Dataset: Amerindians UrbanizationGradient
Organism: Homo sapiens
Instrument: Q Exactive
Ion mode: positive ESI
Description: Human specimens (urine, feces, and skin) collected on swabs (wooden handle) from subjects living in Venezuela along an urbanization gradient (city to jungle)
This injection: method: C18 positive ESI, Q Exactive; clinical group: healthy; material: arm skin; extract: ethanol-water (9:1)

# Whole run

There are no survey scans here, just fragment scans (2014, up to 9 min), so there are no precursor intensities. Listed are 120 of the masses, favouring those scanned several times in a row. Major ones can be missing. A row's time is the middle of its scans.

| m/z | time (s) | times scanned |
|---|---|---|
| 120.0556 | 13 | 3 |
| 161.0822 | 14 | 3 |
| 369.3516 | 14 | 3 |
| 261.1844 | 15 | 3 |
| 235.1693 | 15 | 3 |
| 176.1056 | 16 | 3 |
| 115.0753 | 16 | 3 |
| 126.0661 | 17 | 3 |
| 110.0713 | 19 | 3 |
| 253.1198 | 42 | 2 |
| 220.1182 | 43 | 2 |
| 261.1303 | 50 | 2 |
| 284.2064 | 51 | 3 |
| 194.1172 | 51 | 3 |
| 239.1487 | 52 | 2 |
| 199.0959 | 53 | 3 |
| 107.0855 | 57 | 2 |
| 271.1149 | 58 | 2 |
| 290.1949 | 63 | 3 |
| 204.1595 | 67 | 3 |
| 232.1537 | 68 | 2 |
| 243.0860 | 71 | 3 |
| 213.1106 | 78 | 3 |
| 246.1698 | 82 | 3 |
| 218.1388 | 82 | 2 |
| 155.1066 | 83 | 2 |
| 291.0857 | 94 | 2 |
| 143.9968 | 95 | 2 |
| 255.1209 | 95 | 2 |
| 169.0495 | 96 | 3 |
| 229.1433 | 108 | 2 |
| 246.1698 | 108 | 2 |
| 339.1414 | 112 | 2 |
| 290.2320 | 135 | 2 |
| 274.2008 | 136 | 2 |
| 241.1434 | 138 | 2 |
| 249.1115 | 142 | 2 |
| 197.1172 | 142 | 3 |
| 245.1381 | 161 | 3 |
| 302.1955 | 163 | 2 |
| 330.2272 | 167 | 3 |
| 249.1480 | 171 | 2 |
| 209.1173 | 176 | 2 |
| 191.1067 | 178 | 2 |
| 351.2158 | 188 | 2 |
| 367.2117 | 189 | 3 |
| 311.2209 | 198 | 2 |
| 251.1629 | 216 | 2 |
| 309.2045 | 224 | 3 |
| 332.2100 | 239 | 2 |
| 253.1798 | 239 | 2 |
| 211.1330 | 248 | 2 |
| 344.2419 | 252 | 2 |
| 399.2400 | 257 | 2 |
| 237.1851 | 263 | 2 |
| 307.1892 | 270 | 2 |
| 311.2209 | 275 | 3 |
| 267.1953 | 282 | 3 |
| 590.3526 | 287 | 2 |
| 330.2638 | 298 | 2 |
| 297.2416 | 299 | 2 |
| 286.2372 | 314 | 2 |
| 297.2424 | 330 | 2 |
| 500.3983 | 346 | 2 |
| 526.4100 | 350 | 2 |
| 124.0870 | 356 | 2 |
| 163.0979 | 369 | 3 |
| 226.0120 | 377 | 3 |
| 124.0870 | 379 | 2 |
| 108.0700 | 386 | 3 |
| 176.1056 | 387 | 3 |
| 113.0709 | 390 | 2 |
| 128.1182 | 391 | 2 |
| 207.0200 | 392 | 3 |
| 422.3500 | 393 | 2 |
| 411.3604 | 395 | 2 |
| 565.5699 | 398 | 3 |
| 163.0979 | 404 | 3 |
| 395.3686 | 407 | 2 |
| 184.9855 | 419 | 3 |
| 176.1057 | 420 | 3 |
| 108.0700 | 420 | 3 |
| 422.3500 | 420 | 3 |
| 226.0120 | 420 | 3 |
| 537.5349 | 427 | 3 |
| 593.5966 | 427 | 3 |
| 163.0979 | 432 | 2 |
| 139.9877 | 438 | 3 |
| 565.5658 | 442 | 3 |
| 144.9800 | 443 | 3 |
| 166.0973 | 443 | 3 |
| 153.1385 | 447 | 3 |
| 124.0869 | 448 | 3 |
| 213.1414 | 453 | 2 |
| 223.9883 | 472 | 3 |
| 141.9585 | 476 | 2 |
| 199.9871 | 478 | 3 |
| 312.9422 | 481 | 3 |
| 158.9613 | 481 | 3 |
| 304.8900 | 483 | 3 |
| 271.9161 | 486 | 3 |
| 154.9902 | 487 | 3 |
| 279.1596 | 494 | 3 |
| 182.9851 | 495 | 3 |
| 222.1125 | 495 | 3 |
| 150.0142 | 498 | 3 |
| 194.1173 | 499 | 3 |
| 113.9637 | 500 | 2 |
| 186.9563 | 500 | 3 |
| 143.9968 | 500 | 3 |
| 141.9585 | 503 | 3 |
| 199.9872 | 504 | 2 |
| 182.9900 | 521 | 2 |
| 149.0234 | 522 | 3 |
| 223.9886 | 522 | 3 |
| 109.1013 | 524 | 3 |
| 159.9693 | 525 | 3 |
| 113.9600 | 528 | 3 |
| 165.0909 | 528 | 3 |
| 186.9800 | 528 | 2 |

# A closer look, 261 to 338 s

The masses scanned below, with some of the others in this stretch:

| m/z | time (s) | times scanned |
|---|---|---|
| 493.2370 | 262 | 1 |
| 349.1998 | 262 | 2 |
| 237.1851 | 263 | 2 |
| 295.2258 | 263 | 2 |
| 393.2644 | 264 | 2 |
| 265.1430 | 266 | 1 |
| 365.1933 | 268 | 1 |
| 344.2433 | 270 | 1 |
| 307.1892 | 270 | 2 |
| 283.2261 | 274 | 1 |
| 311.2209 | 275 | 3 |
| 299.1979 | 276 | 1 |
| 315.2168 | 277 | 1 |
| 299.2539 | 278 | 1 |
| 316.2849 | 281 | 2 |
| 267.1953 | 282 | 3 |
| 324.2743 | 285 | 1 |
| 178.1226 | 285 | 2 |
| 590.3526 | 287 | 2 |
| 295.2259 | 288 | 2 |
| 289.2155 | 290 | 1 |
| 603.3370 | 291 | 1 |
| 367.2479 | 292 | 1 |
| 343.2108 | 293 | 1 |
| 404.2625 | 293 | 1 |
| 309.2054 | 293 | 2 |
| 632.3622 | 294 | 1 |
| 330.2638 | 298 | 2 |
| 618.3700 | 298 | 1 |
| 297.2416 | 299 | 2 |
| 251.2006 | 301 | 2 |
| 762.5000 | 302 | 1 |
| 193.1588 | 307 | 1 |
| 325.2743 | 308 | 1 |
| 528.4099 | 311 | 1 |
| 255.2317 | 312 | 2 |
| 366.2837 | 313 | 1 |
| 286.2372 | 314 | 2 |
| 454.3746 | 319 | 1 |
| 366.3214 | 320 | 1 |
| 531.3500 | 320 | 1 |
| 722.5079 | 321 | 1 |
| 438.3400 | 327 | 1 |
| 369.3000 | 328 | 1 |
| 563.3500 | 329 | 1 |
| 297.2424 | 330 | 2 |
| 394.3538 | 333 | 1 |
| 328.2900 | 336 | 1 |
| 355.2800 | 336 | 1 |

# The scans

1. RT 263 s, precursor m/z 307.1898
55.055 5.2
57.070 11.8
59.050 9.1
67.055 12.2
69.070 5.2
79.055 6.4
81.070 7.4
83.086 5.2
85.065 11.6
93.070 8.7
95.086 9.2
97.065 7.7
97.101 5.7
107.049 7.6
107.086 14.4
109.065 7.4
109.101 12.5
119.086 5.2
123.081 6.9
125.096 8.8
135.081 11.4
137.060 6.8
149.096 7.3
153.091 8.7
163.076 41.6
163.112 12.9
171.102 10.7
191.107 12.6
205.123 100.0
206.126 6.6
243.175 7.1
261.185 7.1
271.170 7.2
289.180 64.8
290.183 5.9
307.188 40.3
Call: The ion is C18H27O4+. (p = 1.00).
Assigned peaks:
- 307.188 = C18H27O4+ precursor
- 289.180 = C18H25O3+ (loss of H2O)
- 271.170 = C18H23O2+ (loss of 2 H2O)
- 261.185 = C17H25O2+ (loss of CH2O2)
- 243.175 = C17H23O+ (loss of CH2O2 + H2O)
- 205.123 = C13H17O2+ (loss of C5H10O2)
- 191.107 = C12H15O2+ (loss of C6H12O2)
- 171.102 = C9H15O3+ (loss of C9H12O)
- 163.112 = C11H15O+ (loss of C7H12O3)
- 163.076 = C10H11O2+ (loss of C8H16O2)
- 153.091 = C9H13O2+ (loss of C9H14O2)
- 149.096 = C10H13O+ (loss of C8H14O3)
- 137.060 = C8H9O2+ (loss of C10H18O2)
- 119.086 = C9H11+ (loss of C9H16O4)
- 109.101 = C8H13+ (loss of C10H14O4)
- 109.065 = C7H9O+ (loss of C11H18O3)
- 107.086 = C8H11+
- 107.049 = C7H7O+
- 97.101 = C7H13+
- 97.065 = C6H9O+
- 95.086 = C7H11+
- 93.070 = C7H9+
- 85.065 = C5H9O+
- 83.086 = C6H11+
- 81.070 = C6H9+
- 79.055 = C6H7+
- 69.070 = C5H9+
- 67.055 = C5H7+
- 59.050 = C3H7O+
- 57.070 = C4H9+
- 55.055 = C4H7+

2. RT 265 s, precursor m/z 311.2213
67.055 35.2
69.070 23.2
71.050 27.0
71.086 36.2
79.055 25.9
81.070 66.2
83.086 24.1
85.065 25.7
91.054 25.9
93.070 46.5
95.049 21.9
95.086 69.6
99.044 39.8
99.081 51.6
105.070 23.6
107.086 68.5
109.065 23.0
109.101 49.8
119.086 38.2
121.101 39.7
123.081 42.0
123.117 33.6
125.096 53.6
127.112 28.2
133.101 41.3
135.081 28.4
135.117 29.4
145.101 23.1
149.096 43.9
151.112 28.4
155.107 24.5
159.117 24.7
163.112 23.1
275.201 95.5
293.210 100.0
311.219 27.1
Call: The ion is C18H31O4+. (p = 1.00).
Assigned peaks:
- 311.219 = C18H31O4+ precursor
- 293.210 = C18H29O3+ (loss of H2O)
- 275.201 = C18H27O2+ (loss of 2 H2O)
- 163.112 = C11H15O+ (loss of C7H16O3)
- 159.117 = C12H15+
- 155.107 = C9H15O2+ (loss of C9H16O2)
- 151.112 = C10H15O+ (loss of C8H16O3)
- 149.096 = C10H13O+ (loss of C8H18O3)
- 145.101 = C11H13+
- 135.117 = C10H15+ (loss of C8H16O4)
- 127.112 = C8H15O+ (loss of C10H16O3)
- 123.117 = C9H15+ (loss of C9H16O4)
- 119.086 = C9H11+ (loss of C9H20O4)
- 109.101 = C8H13+
- 109.065 = C7H9O+
- 107.086 = C8H11+
- 105.070 = C8H9+
- 99.081 = C6H11O+
- 99.044 = C5H7O2+
- 95.086 = C7H11+
- 95.049 = C6H7O+
- 93.070 = C7H9+
- 91.054 = C7H7+
- 85.065 = C5H9O+
- 83.086 = C6H11+
- 81.070 = C6H9+
- 79.055 = C6H7+
- 71.086 = C5H11+
- 71.050 = C4H7O+
- 69.070 = C5H9+
- 67.055 = C5H7+

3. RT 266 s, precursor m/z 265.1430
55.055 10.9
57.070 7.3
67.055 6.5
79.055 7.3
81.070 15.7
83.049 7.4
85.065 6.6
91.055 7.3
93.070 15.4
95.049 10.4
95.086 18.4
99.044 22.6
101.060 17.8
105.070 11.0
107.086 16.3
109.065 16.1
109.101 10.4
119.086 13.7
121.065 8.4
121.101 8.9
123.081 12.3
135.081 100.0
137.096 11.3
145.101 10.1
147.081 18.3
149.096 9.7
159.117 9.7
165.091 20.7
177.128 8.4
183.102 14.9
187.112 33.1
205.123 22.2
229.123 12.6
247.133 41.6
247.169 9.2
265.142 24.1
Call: The ion is C15H21O4+. (p = 1.00).
Assigned peaks:
- 265.142 = C15H21O4+ precursor
- 247.133 = C15H19O3+ (loss of H2O)
- 229.123 = C15H17O2+ (loss of 2 H2O)
- 205.123 = C13H17O2+ (loss of C2H4O2)
- 187.112 = C13H15O+ (loss of C2H6O3)
- 183.102 = C10H15O3+ (loss of C5H6O)
- 177.128 = C12H17O+ (loss of C3H4O3)
- 165.091 = C10H13O2+ (loss of C5H8O2)
- 159.117 = C12H15+ (loss of C3H6O4)
- 149.096 = C10H13O+ (loss of C5H8O3)
- 147.081 = C10H11O+ (loss of C5H10O3)
- 145.101 = C11H13+ (loss of C4H8O4)
- 137.096 = C9H13O+ (loss of C6H8O3)
- 121.065 = C8H9O+ (loss of C7H12O3)
- 119.086 = C9H11+ (loss of C6H10O4)
- 109.101 = C8H13+ (loss of C7H8O4)
- 109.065 = C7H9O+ (loss of C8H12O3)
- 107.086 = C8H11+ (loss of C7H10O4)
- 105.070 = C8H9+ (loss of C7H12O4)
- 101.060 = C5H9O2+ (loss of C10H12O2)
- 99.044 = C5H7O2+ (loss of C10H14O2)
- 95.086 = C7H11+ (loss of C8H10O4)
- 95.049 = C6H7O+ (loss of C9H14O3)
- 93.070 = C7H9+ (loss of C8H12O4)
- 91.055 = C7H7+ (loss of C8H14O4)
- 85.065 = C5H9O+ (loss of C10H12O3)
- 83.049 = C5H7O+ (loss of C10H14O3)
- 81.070 = C6H9+ (loss of C9H12O4)
- 79.055 = C6H7+ (loss of C9H14O4)
- 67.055 = C5H7+ (loss of C10H14O4)
- 57.070 = C4H9+
- 55.055 = C4H7+

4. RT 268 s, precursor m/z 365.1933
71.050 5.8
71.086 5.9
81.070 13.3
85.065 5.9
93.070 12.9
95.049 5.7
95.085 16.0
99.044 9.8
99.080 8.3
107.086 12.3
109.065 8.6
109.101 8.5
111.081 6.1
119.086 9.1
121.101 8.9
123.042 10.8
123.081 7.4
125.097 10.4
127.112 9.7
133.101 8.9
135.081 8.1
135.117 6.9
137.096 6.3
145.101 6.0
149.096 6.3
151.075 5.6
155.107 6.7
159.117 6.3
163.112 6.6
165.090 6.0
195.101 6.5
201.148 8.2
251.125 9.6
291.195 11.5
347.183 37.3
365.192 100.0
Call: Likely formula C18H30O6 ([M+Na]+, ion C18H30NaO6+). (p = 0.97).
Assigned peaks:
- 365.192 = C18H30NaO6+ precursor
- 347.183 = C18H28NaO5+ (loss of H2O)
- 291.195 = C18H27O3+
- 251.125 = C12H20NaO4+ (loss of C6H10O2)
- 201.148 = C11H21O3+ (loss of C7H9NaO3)
- 195.101 = C11H15O3+ (loss of C7H15NaO3)
- 165.090 = C10H13O2+
- 163.112 = C11H15O+
- 159.117 = C12H15+
- 155.107 = C9H15O2+
- 151.075 = C9H11O2+
- 149.096 = C10H13O+
- 145.101 = C11H13+
- 137.096 = C9H13O+
- 135.117 = C10H15+
- 127.112 = C8H15O+
- 123.042 = C5H8NaO2+
- 119.086 = C9H11+
- 111.081 = C7H11O+
- 109.101 = C8H13+
- 109.065 = C7H9O+
- 107.086 = C8H11+
- 99.080 = C6H11O+
- 99.044 = C5H7O2+
- 95.085 = C7H11+
- 95.049 = C6H7O+
- 93.070 = C7H9+
- 85.065 = C5H9O+
- 81.070 = C6H9+
- 71.086 = C5H11+
- 71.050 = C4H7O+

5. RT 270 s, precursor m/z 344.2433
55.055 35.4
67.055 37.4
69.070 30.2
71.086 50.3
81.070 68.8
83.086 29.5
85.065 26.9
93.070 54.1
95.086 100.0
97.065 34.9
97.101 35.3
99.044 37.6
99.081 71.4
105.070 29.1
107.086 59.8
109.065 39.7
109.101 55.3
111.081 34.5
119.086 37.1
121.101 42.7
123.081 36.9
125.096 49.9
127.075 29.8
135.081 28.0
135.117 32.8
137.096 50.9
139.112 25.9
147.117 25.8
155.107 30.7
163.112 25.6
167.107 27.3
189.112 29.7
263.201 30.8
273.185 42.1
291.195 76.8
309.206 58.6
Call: Likely formula C18H30O5 ([M+NH4]+, ion C18H34NO5+). (p = 0.95).
Assigned peaks:
- 309.206 = C18H29O4+ (loss of H2O + NH3)
- 291.195 = C18H27O3+ (loss of 2 H2O + NH3)
- 273.185 = C18H25O2+
- 263.201 = C17H27O2+
- 189.112 = C9H17O4+ (loss of C9H17NO)
- 167.107 = C10H15O2+ (loss of C8H19NO3)
- 163.112 = C11H15O+
- 155.107 = C9H15O2+ (loss of C9H19NO3)
- 147.117 = C11H15+
- 139.112 = C9H15O+
- 137.096 = C9H13O+
- 135.117 = C10H15+
- 127.075 = C7H11O2+
- 119.086 = C9H11+
- 111.081 = C7H11O+
- 109.101 = C8H13+
- 109.065 = C7H9O+
- 107.086 = C8H11+
- 105.070 = C8H9+
- 99.081 = C6H11O+
- 99.044 = C5H7O2+
- 97.101 = C7H13+
- 97.065 = C6H9O+
- 95.086 = C7H11+
- 93.070 = C7H9+
- 85.065 = C5H9O+
- 83.086 = C6H11+
- 81.070 = C6H9+
- 71.086 = C5H11+
- 69.070 = C5H9+
- 67.055 = C5H7+
- 55.055 = C4H7+

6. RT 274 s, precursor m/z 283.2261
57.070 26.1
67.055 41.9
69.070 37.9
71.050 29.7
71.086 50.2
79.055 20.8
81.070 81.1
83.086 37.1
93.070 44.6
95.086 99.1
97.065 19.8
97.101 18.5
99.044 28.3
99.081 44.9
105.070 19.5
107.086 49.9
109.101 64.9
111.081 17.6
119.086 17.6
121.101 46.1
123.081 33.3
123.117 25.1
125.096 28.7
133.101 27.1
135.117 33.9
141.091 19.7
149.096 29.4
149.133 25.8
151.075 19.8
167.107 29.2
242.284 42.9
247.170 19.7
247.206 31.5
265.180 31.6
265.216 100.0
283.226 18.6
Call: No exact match. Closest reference: FA 16:1 ([M+H-H2O]+ 237.2213), shifted by +46.0055 (+CH2O2). That gives C17H31O3+. Treat the relationship as a lead only.
Assigned peaks:
- 283.226 = C17H31O3+ precursor
- 265.216 = C17H29O2+ (loss of H2O)
- 167.107 = C10H15O2+ (loss of C7H16O)
- 151.075 = C9H11O2+
- 149.133 = C11H17+ (loss of C6H14O3)
- 141.091 = C8H13O2+ (loss of C9H18O)
- 135.117 = C10H15+ (loss of C7H16O3)
- 123.117 = C9H15+ (loss of C8H16O3)
- 119.086 = C9H11+
- 111.081 = C7H11O+ (loss of C10H20O2)
- 109.101 = C8H13+ (loss of C9H18O3)
- 107.086 = C8H11+ (loss of C9H20O3)
- 105.070 = C8H9+
- 99.081 = C6H11O+ (loss of C11H20O2)
- 97.101 = C7H13+ (loss of C10H18O3)
- 97.065 = C6H9O+ (loss of C11H22O2)
- 95.086 = C7H11+ (loss of C10H20O3)
- 93.070 = C7H9+ (loss of C10H22O3)
- 83.086 = C6H11+
- 81.070 = C6H9+
- 79.055 = C6H7+
- 71.086 = C5H11+
- 71.050 = C4H7O+
- 69.070 = C5H9+
- 67.055 = C5H7+
- 57.070 = C4H9+

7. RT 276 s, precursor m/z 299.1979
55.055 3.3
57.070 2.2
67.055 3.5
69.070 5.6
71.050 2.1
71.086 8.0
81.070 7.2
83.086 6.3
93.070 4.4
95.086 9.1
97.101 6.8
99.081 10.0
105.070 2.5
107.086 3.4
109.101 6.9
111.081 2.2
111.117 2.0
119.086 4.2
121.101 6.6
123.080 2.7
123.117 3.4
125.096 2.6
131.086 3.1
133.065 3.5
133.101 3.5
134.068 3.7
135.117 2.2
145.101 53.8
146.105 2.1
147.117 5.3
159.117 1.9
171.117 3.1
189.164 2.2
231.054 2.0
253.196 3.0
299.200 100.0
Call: The ion is C18H28NaO2+. This ion alone may not settle the call. (p = 0.91).
Assigned peaks:
- 299.200 = C18H28NaO2+ precursor
- 189.164 = C14H21+ (loss of C4H7NaO2)
- 171.117 = C13H15+
- 147.117 = C11H15+ (loss of C7H13NaO2)
- 145.101 = C11H13+ (loss of C7H15NaO2)
- 135.117 = C10H15+ (loss of C8H13NaO2)
- 133.065 = C9H9O+ (loss of C9H19NaO)
- 131.086 = C10H11+ (loss of C8H17NaO2)
- 123.117 = C9H15+ (loss of C9H13NaO2)
- 119.086 = C9H11+ (loss of C9H17NaO2)
- 111.081 = C7H11O+ (loss of C11H17NaO)
- 109.101 = C8H13+ (loss of C10H15NaO2)
- 107.086 = C8H11+ (loss of C10H17NaO2)
- 105.070 = C8H9+ (loss of C10H19NaO2)
- 99.081 = C6H11O+
- 97.101 = C7H13+
- 95.086 = C7H11+
- 93.070 = C7H9+
- 83.086 = C6H11+
- 81.070 = C6H9+
- 71.086 = C5H11+
- 69.070 = C5H9+
- 67.055 = C5H7+
- 57.070 = C4H9+
- 55.055 = C4H7+

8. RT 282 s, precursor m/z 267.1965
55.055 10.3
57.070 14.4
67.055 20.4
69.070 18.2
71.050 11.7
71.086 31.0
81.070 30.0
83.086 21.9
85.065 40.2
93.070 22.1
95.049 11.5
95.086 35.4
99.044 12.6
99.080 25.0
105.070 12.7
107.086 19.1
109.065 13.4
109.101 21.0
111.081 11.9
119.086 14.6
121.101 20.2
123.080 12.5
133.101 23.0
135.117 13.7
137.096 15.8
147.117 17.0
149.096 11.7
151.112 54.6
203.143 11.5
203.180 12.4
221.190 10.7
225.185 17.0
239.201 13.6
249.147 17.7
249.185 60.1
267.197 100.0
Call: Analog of FA 18:3;O; mass difference -28.0313, -C2H4. Likely C16H26O3, observed as [M+H]+. Likely change: C2H4 fewer (chain two carbons shorter). Treat the relationship as a lead only.
Assigned peaks:
- 267.197 = C16H27O3+ precursor
- 249.185 = C16H25O2+ (loss of H2O)
- 151.112 = C10H15O+ (loss of C6H12O2)
- 147.117 = C11H15+ (loss of C5H12O3)
- 137.096 = C9H13O+ (loss of C7H14O2)
- 135.117 = C10H15+ (loss of C6H12O3)
- 119.086 = C9H11+ (loss of C7H16O3)
- 109.101 = C8H13+ (loss of C8H14O3)
- 109.065 = C7H9O+ (loss of C9H18O2)
- 107.086 = C8H11+ (loss of C8H16O3)
- 105.070 = C8H9+ (loss of C8H18O3)
- 99.080 = C6H11O+ (loss of C10H16O2)
- 95.086 = C7H11+ (loss of C9H16O3)
- 95.049 = C6H7O+ (loss of C10H20O2)
- 93.070 = C7H9+ (loss of C9H18O3)
- 85.065 = C5H9O+ (loss of C11H18O2)
- 83.086 = C6H11+ (loss of C10H16O3)
- 81.070 = C6H9+ (loss of C10H18O3)
- 71.086 = C5H11+ (loss of C11H16O3)
- 71.050 = C4H7O+ (loss of C12H20O2)
- 69.070 = C5H9+ (loss of C11H18O3)
- 67.055 = C5H7+
- 57.070 = C4H9+
- 55.055 = C4H7+

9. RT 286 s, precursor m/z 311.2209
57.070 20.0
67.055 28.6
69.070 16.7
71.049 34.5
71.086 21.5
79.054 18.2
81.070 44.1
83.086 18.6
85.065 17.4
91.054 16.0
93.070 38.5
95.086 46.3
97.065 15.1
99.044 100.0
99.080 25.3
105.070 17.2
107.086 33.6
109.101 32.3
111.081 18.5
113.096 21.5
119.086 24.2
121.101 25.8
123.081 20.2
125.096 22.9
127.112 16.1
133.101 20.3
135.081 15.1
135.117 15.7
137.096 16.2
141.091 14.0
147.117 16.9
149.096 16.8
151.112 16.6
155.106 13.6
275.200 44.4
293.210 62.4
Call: The ion is C18H31O4+. (p = 1.00).
Assigned peaks:
- 293.210 = C18H29O3+ (loss of H2O)
- 275.200 = C18H27O2+ (loss of 2 H2O)
- 155.106 = C9H15O2+ (loss of C9H16O2)
- 151.112 = C10H15O+ (loss of C8H16O3)
- 149.096 = C10H13O+ (loss of C8H18O3)
- 147.117 = C11H15+ (loss of C7H16O4)
- 141.091 = C8H13O2+ (loss of C10H18O2)
- 137.096 = C9H13O+ (loss of C9H18O3)
- 135.117 = C10H15+ (loss of C8H16O4)
- 127.112 = C8H15O+ (loss of C10H16O3)
- 119.086 = C9H11+ (loss of C9H20O4)
- 113.096 = C7H13O+ (loss of C11H18O3)
- 111.081 = C7H11O+
- 109.101 = C8H13+
- 107.086 = C8H11+
- 105.070 = C8H9+
- 99.080 = C6H11O+
- 99.044 = C5H7O2+
- 97.065 = C6H9O+
- 95.086 = C7H11+
- 93.070 = C7H9+
- 91.054 = C7H7+
- 85.065 = C5H9O+
- 83.086 = C6H11+
- 81.070 = C6H9+
- 79.054 = C6H7+
- 71.086 = C5H11+
- 71.049 = C4H7O+
- 69.070 = C5H9+
- 67.055 = C5H7+
- 57.070 = C4H9+

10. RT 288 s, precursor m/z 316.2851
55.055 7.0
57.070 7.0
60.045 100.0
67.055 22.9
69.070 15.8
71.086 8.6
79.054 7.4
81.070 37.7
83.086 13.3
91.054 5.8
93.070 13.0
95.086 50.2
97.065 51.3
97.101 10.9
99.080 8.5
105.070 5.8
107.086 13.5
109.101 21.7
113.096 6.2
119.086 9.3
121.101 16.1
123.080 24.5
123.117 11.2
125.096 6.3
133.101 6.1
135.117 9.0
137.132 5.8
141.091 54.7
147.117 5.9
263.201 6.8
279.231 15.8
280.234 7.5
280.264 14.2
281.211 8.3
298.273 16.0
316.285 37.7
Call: Likely formula C18H37NO3 ([M+H]+, ion C18H38NO3+). (p = 0.93).
Assigned peaks:
- 316.285 = C18H38NO3+ precursor
- 298.273 = C18H36NO2+ (loss of H2O)
- 280.264 = C18H34NO+ (loss of 2 H2O)
- 147.117 = C11H15+
- 141.091 = C8H13O2+
- 137.132 = C10H17+
- 135.117 = C10H15+
- 123.117 = C9H15+
- 119.086 = C9H11+
- 113.096 = C7H13O+
- 109.101 = C8H13+
- 107.086 = C8H11+
- 105.070 = C8H9+
- 99.080 = C6H11O+
- 97.101 = C7H13+
- 97.065 = C6H9O+
- 95.086 = C7H11+
- 93.070 = C7H9+
- 91.054 = C7H7+
- 83.086 = C6H11+
- 81.070 = C6H9+
- 79.054 = C6H7+
- 71.086 = C5H11+
- 69.070 = C5H9+
- 67.055 = C5H7+
- 60.045 = C2H6NO+
- 57.070 = C4H9+
- 55.055 = C4H7+

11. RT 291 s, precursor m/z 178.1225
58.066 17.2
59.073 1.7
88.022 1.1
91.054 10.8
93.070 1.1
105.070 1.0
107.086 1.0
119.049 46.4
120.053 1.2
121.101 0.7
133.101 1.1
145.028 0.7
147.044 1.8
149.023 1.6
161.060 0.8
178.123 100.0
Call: The ion is C11H16NO+. (p = 1.00). Class: Benzene and substituted derivatives.
Assigned peaks:
- 178.123 = C11H16NO+ precursor
- 119.049 = C8H7O+ (loss of C3H9N)
- 91.054 = C7H7+ (loss of C4H9NO)
- 58.066 = C3H8N+ (loss of C8H8O)
Candidates for C11H16NO [M]+, with the chance of each:
- 0.31 (3-formylphenyl)methyl-trimethylazanium, C[N+](C)(C)Cc1cccc(C=O)c1
- 0.27 (2-formylphenyl)methyl-trimethylazanium, C[N+](C)(C)Cc1ccccc1C=O
- 0.16 trimethyl(phenacyl)azanium, C[N+](C)(C)CC(=O)c1ccccc1
- 0.04 (4-formylphenyl)methyl-trimethylazanium, C[N+](C)(C)Cc1ccc(C=O)cc1
- 0.22 other

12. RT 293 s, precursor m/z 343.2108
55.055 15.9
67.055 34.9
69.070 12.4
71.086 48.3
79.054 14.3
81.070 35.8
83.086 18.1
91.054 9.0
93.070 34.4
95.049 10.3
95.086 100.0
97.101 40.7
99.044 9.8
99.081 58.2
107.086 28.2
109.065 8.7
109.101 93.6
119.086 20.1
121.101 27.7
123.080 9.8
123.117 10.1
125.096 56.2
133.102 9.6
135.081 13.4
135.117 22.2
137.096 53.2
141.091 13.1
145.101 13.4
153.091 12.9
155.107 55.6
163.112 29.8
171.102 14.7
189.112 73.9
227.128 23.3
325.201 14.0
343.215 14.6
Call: Likely formula C18H30O6 ([M+H]+, ion C18H31O6+). (p = 0.87).
Assigned peaks:
- 343.215 = C18H31O6+ precursor
- 325.201 = C18H29O5+ (loss of H2O)
- 227.128 = C12H19O4+ (loss of C6H12O2)
- 189.112 = C9H17O4+ (loss of C9H14O2)
- 171.102 = C9H15O3+ (loss of C9H16O3)
- 163.112 = C11H15O+ (loss of C7H16O5)
- 155.107 = C9H15O2+ (loss of C9H16O4)
- 153.091 = C9H13O2+ (loss of C9H18O4)
- 145.101 = C11H13+
- 141.091 = C8H13O2+
- 137.096 = C9H13O+
- 135.117 = C10H15+
- 123.117 = C9H15+
- 119.086 = C9H11+
- 109.101 = C8H13+
- 109.065 = C7H9O+
- 107.086 = C8H11+
- 99.081 = C6H11O+
- 99.044 = C5H7O2+
- 97.101 = C7H13+
- 95.086 = C7H11+
- 95.049 = C6H7O+
- 93.070 = C7H9+
- 91.054 = C7H7+
- 83.086 = C6H11+
- 81.070 = C6H9+
- 79.054 = C6H7+
- 71.086 = C5H11+
- 69.070 = C5H9+
- 67.055 = C5H7+
- 55.055 = C4H7+

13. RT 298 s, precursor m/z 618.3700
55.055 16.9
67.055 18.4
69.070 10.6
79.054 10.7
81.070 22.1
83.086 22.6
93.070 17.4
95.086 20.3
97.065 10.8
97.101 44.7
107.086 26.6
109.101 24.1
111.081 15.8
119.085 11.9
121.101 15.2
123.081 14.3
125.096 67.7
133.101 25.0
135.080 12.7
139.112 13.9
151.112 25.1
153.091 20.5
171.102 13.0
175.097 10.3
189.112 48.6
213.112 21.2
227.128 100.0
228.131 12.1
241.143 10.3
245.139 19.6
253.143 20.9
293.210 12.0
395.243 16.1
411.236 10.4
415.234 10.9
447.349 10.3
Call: Ranked ion formulas (unconfirmed): C27H56NO14+ 0.78. Top candidate: [M+NH4]+ of C27H52O14. Under C27H56NO14+: peaks explained: 293.210 C18H29O3+, 253.143 C14H21O4+, 245.139 C12H21O5+, 241.143 C13H21O4+, 227.128 C12H19O4+, 213.112 C11H17O4+, 189.112 C9H17O4+, 175.097 C8H15O4+, 171.102 C9H15O3+, 153.091 C9H13O2+, 151.112 C10H15O+, 139.112 C9H15O+, 119.085 C9H11+, 111.081 C7H11O+, 109.101 C8H13+, 107.086 C8H11+, 97.101 C7H13+, 97.065 C6H9O+, 95.086 C7H11+, 93.070 C7H9+, 83.086 C6H11+, 81.070 C6H9+, 79.054 C6H7+, 69.070 C5H9+, 67.055 C5H7+, 55.055 C4H7+.

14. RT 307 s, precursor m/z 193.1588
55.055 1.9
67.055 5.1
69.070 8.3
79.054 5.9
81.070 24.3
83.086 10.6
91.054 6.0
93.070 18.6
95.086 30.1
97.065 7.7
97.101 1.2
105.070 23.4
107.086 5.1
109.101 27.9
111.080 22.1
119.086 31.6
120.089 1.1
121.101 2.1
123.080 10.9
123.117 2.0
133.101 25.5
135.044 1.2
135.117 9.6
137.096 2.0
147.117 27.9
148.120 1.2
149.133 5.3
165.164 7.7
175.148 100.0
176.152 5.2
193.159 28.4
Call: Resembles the [M+H-H2O]+ spectrum of FA 14:1 (m/z 209.1900); the precursor differs by -CH4. Ion formula C13H21O+. The formula is firmer than the structure.
Assigned peaks:
- 193.159 = C13H21O+ precursor
- 175.148 = C13H19+ (loss of H2O)
- 149.133 = C11H17+ (loss of C2H4O)
- 147.117 = C11H15+ (loss of C2H6O)
- 137.096 = C9H13O+ (loss of C4H8)
- 135.117 = C10H15+ (loss of C3H6O)
- 123.117 = C9H15+ (loss of C4H6O)
- 119.086 = C9H11+ (loss of C4H10O)
- 111.080 = C7H11O+ (loss of C6H10)
- 109.101 = C8H13+ (loss of C5H8O)
- 107.086 = C8H11+ (loss of C5H10O)
- 105.070 = C8H9+ (loss of C5H12O)
- 97.101 = C7H13+ (loss of C6H8O)
- 97.065 = C6H9O+ (loss of C7H12)
- 95.086 = C7H11+ (loss of C6H10O)
- 93.070 = C7H9+ (loss of C6H12O)
- 91.054 = C7H7+ (loss of C6H14O)
- 83.086 = C6H11+ (loss of C7H10O)
- 81.070 = C6H9+ (loss of C7H12O)
- 79.054 = C6H7+ (loss of C7H14O)
- 69.070 = C5H9+ (loss of C8H12O)
- 67.055 = C5H7+ (loss of C8H14O)

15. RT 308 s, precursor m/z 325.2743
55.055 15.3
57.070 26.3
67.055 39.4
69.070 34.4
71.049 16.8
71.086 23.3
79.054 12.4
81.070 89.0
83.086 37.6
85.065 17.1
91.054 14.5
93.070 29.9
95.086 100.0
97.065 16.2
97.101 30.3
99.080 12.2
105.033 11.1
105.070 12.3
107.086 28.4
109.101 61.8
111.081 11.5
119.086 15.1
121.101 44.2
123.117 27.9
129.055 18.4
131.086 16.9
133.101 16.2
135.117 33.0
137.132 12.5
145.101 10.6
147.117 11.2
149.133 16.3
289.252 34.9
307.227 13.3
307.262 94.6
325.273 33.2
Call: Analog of FA 18:1; mass difference +42.0106, +C2H2O. Ion C20H37O3+, neutral C20H36O3. Treat the relationship as a lead only.
Assigned peaks:
- 325.273 = C20H37O3+ precursor
- 307.262 = C20H35O2+ (loss of H2O)
- 289.252 = C20H33O+ (loss of 2 H2O)
- 149.133 = C11H17+ (loss of C9H20O3)
- 137.132 = C10H17+ (loss of C10H20O3)
- 135.117 = C10H15+ (loss of C10H22O3)
- 123.117 = C9H15+
- 119.086 = C9H11+
- 111.081 = C7H11O+
- 109.101 = C8H13+
- 107.086 = C8H11+
- 99.080 = C6H11O+
- 97.101 = C7H13+
- 97.065 = C6H9O+
- 95.086 = C7H11+
- 93.070 = C7H9+
- 91.054 = C7H7+
- 85.065 = C5H9O+
- 83.086 = C6H11+
- 81.070 = C6H9+
- 79.054 = C6H7+
- 71.086 = C5H11+
- 71.049 = C4H7O+
- 69.070 = C5H9+
- 67.055 = C5H7+
- 57.070 = C4H9+
- 55.055 = C4H7+

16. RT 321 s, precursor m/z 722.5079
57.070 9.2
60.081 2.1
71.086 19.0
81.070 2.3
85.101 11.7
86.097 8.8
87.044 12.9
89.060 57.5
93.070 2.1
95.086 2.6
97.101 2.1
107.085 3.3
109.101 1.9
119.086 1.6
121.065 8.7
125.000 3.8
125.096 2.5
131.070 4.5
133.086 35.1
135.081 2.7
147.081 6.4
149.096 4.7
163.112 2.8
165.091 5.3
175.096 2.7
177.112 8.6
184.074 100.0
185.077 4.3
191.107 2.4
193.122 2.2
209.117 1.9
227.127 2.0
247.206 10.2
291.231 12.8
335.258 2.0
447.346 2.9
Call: The ion is best explained as C41H73NO7P+.
Assigned peaks:
- 291.231 = C19H31O2+
- 247.206 = C17H27O+
- 184.074 = C5H15NO4P+
- 165.091 = C10H13O2+
- 149.096 = C10H13O+
- 147.081 = C10H11O+
- 131.070 = C6H11O3+
- 121.065 = C8H9O+
- 87.044 = C4H7O2+
- 86.097 = C5H12N+
- 85.101 = C6H13+
- 71.086 = C5H11+
- 57.070 = C4H9+

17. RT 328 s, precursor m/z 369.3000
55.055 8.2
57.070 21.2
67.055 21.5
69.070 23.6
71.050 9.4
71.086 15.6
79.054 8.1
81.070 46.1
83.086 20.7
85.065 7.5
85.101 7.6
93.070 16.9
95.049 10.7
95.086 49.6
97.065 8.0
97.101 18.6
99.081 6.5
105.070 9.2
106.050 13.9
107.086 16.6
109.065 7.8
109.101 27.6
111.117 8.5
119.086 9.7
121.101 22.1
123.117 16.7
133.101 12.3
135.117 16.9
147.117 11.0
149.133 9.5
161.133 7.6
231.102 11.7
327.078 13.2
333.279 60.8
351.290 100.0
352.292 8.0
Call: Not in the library, but it fragments like FA 20:3;O2 offset by +30.0470 = +C2H6. Formula C22H40O4, [M+H]+. The formula is firmer than the structure.
Assigned peaks:
- 333.279 = C22H37O2+ (loss of 2 H2O)
- 161.133 = C12H17+
- 149.133 = C11H17+
- 147.117 = C11H15+
- 135.117 = C10H15+
- 123.117 = C9H15+
- 119.086 = C9H11+
- 111.117 = C8H15+
- 109.101 = C8H13+
- 109.065 = C7H9O+
- 107.086 = C8H11+
- 105.070 = C8H9+
- 97.101 = C7H13+
- 97.065 = C6H9O+
- 95.086 = C7H11+
- 95.049 = C6H7O+
- 93.070 = C7H9+
- 85.101 = C6H13+
- 83.086 = C6H11+
- 81.070 = C6H9+
- 79.054 = C6H7+
- 71.086 = C5H11+
- 69.070 = C5H9+
- 67.055 = C5H7+
- 57.070 = C4H9+
- 55.055 = C4H7+

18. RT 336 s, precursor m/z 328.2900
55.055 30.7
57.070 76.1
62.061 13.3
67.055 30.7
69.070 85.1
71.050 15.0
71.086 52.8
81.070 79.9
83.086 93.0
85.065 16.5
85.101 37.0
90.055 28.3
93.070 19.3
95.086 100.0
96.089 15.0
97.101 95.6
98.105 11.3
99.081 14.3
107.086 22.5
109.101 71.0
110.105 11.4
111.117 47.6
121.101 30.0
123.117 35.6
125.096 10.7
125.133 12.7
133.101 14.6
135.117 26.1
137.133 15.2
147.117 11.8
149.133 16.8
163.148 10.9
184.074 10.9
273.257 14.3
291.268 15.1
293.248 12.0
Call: Fragments with one fitting formula: 125.133 C9H17+, 123.117 C9H15+, 111.117 C8H15+, 109.101 C8H13+, 107.086 C8H11+, 97.101 C7H13+, 95.086 C7H11+, 93.070 C7H9+, 90.055 C3H8NO2+, 85.101 C6H13+, 85.065 C5H9O+, 83.086 C6H11+, 81.070 C6H9+, 71.086 C5H11+, 71.050 C4H7O+, 69.070 C5H9+, 67.055 C5H7+, 62.061 C2H8NO+, 57.070 C4H9+, 55.055 C4H7+.

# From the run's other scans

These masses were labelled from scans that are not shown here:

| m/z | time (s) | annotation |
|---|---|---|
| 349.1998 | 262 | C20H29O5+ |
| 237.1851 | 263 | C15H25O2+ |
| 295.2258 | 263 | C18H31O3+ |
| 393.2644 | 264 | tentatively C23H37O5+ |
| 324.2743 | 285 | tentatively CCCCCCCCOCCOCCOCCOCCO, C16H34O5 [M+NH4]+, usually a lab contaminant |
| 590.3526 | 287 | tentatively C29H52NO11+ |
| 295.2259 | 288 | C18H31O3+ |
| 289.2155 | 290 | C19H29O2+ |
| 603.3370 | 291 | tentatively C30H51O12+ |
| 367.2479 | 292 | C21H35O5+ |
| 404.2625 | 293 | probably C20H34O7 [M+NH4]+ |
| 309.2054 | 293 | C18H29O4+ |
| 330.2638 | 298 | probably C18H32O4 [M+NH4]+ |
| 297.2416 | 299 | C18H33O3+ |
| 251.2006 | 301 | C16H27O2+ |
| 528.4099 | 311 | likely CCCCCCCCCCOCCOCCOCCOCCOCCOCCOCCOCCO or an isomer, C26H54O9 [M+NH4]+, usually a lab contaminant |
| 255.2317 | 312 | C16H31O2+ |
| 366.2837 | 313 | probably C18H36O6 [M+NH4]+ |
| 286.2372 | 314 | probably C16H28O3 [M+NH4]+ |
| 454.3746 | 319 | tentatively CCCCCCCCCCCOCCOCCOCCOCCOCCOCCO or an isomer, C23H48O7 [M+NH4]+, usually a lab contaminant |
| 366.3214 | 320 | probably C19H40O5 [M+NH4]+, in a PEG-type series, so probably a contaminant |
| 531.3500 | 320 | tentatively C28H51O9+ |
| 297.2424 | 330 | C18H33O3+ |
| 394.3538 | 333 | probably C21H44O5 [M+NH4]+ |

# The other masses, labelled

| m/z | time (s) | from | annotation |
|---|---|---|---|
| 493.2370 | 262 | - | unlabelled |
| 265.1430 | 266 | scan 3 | C15H21O4+ |
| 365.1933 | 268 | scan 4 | probably C18H30O6 [M+Na]+ |
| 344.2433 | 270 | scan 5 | probably C18H30O5 [M+NH4]+ |
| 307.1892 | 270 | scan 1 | C18H27O4+ |
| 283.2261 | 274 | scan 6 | C17H31O3+ |
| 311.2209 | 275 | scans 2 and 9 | C18H31O4+ |
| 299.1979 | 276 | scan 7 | probably C18H28NaO2+ |
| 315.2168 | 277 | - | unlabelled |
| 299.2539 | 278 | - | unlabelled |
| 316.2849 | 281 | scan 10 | probably C18H37NO3 [M+H]+ |
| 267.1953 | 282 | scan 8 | probably C16H26O3 [M+H]+ |
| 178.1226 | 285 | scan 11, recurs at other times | C11H16NO+ (perhaps background, or a peak's tail) |
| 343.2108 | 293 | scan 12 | probably C18H30O6 [M+H]+ |
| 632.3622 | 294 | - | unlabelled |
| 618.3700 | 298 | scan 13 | unlabelled |
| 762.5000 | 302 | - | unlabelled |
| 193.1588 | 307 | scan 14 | C13H21O+ |
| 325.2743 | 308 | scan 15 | C20H37O3+ |
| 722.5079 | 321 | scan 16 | C41H73NO7P+, in a PEG-type series, so probably a contaminant |
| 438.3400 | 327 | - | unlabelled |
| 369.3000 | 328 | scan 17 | probably C22H40O4 [M+H]+ |
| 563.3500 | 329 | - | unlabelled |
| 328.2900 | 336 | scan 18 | unlabelled |
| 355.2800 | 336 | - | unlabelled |